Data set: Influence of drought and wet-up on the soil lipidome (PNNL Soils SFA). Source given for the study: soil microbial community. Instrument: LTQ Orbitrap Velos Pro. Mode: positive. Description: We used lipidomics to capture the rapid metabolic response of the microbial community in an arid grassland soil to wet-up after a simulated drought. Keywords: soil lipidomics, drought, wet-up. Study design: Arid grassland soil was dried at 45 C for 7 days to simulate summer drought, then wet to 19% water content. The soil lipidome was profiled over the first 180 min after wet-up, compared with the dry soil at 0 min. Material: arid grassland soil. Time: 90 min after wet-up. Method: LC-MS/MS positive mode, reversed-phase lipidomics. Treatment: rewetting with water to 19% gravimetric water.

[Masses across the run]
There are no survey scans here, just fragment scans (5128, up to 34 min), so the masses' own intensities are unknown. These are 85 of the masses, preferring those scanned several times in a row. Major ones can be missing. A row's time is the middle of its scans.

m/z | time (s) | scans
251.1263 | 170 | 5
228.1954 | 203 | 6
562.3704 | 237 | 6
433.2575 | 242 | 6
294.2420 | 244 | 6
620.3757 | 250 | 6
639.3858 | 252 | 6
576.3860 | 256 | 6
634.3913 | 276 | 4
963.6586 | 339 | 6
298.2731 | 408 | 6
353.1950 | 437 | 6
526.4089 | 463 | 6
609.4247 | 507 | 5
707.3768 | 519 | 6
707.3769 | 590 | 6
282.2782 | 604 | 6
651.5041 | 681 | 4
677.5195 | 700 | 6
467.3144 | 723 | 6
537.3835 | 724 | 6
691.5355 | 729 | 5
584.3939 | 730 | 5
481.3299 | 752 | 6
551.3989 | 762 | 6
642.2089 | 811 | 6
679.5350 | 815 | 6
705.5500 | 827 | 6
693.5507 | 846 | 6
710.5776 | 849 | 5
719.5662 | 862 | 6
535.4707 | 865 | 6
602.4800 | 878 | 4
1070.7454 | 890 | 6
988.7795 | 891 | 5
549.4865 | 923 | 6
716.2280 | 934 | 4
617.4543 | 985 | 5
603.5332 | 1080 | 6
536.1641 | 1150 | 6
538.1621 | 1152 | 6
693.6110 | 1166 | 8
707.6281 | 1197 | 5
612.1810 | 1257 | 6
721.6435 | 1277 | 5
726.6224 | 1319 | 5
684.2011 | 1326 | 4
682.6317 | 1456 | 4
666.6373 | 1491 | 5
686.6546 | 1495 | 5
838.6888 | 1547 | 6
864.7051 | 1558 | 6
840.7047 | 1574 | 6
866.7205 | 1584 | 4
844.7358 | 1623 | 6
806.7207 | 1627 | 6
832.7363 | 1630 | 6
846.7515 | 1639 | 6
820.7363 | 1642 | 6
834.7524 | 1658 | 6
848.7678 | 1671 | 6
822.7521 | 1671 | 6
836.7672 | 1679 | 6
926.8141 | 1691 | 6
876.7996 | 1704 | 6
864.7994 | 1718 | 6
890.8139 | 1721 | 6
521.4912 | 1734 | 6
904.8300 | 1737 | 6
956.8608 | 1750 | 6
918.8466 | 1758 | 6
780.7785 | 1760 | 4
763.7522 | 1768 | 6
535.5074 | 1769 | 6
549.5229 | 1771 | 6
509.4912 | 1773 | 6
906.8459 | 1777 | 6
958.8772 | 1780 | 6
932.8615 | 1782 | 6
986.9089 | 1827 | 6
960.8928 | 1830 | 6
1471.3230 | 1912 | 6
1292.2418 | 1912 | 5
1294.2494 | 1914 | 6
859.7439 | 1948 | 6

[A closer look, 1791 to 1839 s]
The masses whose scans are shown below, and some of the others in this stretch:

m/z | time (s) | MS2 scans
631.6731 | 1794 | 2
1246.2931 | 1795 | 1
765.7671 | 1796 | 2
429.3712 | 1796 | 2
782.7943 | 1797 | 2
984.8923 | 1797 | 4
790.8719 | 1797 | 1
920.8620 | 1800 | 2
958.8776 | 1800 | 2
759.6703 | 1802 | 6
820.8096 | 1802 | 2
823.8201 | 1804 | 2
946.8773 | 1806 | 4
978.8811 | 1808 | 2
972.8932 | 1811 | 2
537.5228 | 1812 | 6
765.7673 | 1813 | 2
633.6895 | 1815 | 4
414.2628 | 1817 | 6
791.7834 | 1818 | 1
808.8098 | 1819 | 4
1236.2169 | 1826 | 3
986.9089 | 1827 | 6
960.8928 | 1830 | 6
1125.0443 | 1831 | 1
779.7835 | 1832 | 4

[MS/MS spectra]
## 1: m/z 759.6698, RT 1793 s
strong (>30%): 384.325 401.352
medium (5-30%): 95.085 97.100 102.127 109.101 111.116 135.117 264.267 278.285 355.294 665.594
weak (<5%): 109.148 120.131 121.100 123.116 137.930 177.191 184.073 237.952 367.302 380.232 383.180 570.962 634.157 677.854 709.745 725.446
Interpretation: Low-mass fragments fit 111.116 C8H15+, 109.101 C8H13+, 102.127 C6H16N+, 97.100 C7H13+, 95.085 C7H11+. No formula scored well. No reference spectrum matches.

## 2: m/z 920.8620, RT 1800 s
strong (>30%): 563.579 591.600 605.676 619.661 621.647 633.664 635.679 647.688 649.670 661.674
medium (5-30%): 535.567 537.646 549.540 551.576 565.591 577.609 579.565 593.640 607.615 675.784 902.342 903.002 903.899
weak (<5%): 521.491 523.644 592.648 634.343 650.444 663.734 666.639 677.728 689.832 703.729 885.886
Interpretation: Tentative composition C58H114NO6+.

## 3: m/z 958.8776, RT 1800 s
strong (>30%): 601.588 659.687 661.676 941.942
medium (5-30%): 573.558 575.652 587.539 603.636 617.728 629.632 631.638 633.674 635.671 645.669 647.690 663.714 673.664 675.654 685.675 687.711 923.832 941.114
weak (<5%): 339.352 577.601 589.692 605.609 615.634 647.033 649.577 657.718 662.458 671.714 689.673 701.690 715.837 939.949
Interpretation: Tentative composition C61H116NO6+.

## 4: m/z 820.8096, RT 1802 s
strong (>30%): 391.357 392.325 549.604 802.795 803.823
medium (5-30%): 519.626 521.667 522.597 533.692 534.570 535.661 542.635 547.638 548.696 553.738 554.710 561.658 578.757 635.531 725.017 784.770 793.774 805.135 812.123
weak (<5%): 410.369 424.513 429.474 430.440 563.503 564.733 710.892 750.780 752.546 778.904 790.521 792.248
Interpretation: A weak lead: Cer 53:0;O4, C53H107NO5, [M+H-H2O]+.

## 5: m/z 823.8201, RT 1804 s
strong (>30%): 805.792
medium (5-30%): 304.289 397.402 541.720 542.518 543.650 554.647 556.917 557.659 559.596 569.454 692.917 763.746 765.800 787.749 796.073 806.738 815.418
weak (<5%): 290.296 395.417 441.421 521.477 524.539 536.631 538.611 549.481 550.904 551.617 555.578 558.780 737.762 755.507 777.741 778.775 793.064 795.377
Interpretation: Tentative composition C52H107N2O4+. This scan alone may not settle the call.

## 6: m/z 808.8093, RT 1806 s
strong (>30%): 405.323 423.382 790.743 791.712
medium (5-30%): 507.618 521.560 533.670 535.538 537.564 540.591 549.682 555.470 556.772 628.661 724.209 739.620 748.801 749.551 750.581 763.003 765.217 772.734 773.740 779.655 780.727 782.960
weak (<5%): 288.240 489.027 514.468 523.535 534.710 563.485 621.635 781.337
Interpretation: Tentative composition C52H106NO4+. This scan alone may not settle the call.

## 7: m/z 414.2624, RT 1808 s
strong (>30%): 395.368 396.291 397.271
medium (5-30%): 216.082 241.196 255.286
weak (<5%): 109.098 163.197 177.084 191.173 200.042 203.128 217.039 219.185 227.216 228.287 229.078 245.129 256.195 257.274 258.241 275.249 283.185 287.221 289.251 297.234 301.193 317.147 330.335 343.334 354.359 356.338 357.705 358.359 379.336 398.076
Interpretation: Tentative composition C25H36NO4+. This scan alone may not settle the call. Some main peaks are unassigned, so the spectrum may be mixed.

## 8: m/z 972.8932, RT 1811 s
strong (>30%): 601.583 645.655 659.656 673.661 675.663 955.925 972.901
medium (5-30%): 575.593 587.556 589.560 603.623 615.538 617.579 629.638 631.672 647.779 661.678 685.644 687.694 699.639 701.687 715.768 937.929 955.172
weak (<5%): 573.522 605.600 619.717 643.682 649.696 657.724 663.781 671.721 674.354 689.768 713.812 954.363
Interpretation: Tentative composition C62H118NO6+.

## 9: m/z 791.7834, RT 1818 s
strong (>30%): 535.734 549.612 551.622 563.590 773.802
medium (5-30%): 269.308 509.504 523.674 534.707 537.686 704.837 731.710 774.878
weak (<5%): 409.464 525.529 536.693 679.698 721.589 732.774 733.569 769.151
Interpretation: Tentative composition C52H103O4+. Another ion of the same compound would help confirm this.

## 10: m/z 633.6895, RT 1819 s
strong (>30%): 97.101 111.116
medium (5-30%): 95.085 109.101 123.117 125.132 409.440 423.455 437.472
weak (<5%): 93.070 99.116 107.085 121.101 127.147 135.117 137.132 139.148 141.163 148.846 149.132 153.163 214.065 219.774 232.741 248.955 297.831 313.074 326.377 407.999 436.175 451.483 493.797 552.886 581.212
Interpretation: C44H89O+; most likely C44H88O as [M+H]+. No structure assigned.
Fragment ions:
- 95.085 C7H11+
- 97.101 C7H13+
- 109.101 C8H13+
- 111.116 C8H15+
- 123.117 C9H15+
- 125.132 C9H17+
- 139.148 C10H19+
- 409.440 C28H57O+
- 423.455 C29H59O+
- 437.472 C30H61O+
Possible structures for C44H88O [M+H]+ (probability):
- 0.04 2-dotetracontyloxirane, CCCCCCCCCCCCCCCCCCCCCCCCCCCCCCCCCCCCCCCCCCC1CO1
- 0.04 tetratetracontan-22-one, CCCCCCCCCCCCCCCCCCCCCCC(=O)CCCCCCCCCCCCCCCCCCCCC
- 0.92 none of these

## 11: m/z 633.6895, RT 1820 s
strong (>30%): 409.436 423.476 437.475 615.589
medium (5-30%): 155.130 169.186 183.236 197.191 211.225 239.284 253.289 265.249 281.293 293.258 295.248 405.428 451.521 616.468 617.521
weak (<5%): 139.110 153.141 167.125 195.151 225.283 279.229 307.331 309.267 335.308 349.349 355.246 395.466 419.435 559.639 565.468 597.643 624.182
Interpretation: Tentative composition C44H89O+. This scan alone may not settle the call.

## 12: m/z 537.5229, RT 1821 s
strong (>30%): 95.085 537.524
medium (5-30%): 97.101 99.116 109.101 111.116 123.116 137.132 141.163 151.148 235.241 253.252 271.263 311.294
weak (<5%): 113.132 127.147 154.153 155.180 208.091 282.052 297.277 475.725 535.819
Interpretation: Formula candidates: C35H69O3+, score 0.83. If right, neutral C35H68O3, [M+H]+. Under C35H69O3+: fragment formulas: 311.294 C20H39O2+, 297.277 C19H37O2+, 271.263 C17H35O2+, 253.252 C17H33O+, 235.241 C17H31+, 155.180 C11H23+, 151.148 C11H19+, 141.163 C10H21+, 137.132 C10H17+, 127.147 C9H19+, 123.116 C9H15+, 113.132 C8H17+, 111.116 C8H15+, 109.101 C8H13+, 99.116 C7H15+, 97.101 C7H13+, 95.085 C7H11+. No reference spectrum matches.

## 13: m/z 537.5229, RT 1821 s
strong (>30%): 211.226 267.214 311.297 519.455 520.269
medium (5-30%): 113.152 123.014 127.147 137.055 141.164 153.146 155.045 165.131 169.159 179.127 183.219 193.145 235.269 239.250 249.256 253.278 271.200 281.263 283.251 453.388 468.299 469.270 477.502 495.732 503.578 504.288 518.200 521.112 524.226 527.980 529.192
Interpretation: Low-mass fragments fit 169.159 C11H21O+, 155.045 C6H7N2O3+, 141.164 C10H21+, 127.147 C9H19+. No formula scored well. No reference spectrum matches.

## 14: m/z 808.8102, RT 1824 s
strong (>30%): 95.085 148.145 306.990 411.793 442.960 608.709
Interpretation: Tentative composition C52H106NO4+.

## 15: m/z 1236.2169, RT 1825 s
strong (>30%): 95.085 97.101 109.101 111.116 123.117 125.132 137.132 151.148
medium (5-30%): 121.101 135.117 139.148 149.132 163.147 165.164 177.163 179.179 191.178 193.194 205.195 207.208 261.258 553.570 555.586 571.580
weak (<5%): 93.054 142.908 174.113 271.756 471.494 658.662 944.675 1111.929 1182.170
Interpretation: Low-mass fragments fit 165.164 C12H21+, 163.147 C12H19+, 151.148 C11H19+, 149.132 C11H17+, 139.148 C10H19+, 137.132 C10H17+, 135.117 C10H15+, 125.132 C9H17+, 123.117 C9H15+, 121.101 C9H13+, 111.116 C8H15+, 109.101 C8H13+, 97.101 C7H13+, 95.085 C7H11+. No formula scored well. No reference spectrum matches.

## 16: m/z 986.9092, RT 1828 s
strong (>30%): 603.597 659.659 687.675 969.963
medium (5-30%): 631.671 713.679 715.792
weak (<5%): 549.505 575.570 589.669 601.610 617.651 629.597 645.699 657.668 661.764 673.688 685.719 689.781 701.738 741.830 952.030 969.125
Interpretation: Ion formula C63H120NO6+; adduct and structure open. This scan alone may not settle the call.

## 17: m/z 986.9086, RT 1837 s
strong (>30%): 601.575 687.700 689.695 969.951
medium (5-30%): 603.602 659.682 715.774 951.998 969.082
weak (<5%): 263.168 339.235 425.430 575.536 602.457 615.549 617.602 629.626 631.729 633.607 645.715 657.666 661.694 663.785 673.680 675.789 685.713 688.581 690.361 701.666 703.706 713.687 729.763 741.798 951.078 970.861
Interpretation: Tentative composition C63H120NO6+.
Fragment ions:
- 601.575 C37H77O5+
- 687.700 C47H91O2+

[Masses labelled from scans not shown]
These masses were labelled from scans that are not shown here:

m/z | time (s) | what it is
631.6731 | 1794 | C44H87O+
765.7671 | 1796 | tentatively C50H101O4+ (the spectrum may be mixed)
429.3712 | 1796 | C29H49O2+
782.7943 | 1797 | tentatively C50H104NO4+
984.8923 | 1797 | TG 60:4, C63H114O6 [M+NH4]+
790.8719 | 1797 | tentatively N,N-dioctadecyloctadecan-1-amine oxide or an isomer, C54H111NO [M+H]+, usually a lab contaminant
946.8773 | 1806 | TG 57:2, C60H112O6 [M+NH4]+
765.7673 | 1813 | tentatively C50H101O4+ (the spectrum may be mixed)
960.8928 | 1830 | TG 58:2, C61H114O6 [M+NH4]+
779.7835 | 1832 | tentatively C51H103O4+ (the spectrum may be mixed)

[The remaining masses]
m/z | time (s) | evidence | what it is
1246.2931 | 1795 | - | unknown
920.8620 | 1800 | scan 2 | tentatively C58H114NO6+
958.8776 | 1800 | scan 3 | tentatively C61H116NO6+
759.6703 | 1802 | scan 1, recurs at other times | unknown (perhaps background, or a peak's tail)
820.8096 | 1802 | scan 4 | tentatively Cer 53:0;O4, C53H107NO5 [M+H-H2O]+
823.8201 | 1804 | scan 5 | tentatively C52H107N2O4+
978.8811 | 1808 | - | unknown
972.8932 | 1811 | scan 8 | tentatively C62H118NO6+
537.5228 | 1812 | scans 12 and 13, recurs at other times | unknown (perhaps background, or a peak's tail)
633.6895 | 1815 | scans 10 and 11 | probably C44H88O [M+H]+
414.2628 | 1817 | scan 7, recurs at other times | tentatively C25H36NO4+ (the spectrum may be mixed) (perhaps background, or a peak's tail)
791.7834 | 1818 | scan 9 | tentatively C52H103O4+
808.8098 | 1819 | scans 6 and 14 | tentatively C52H106NO4+
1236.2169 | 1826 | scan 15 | unknown
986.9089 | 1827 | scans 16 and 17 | probably C63H120NO6+
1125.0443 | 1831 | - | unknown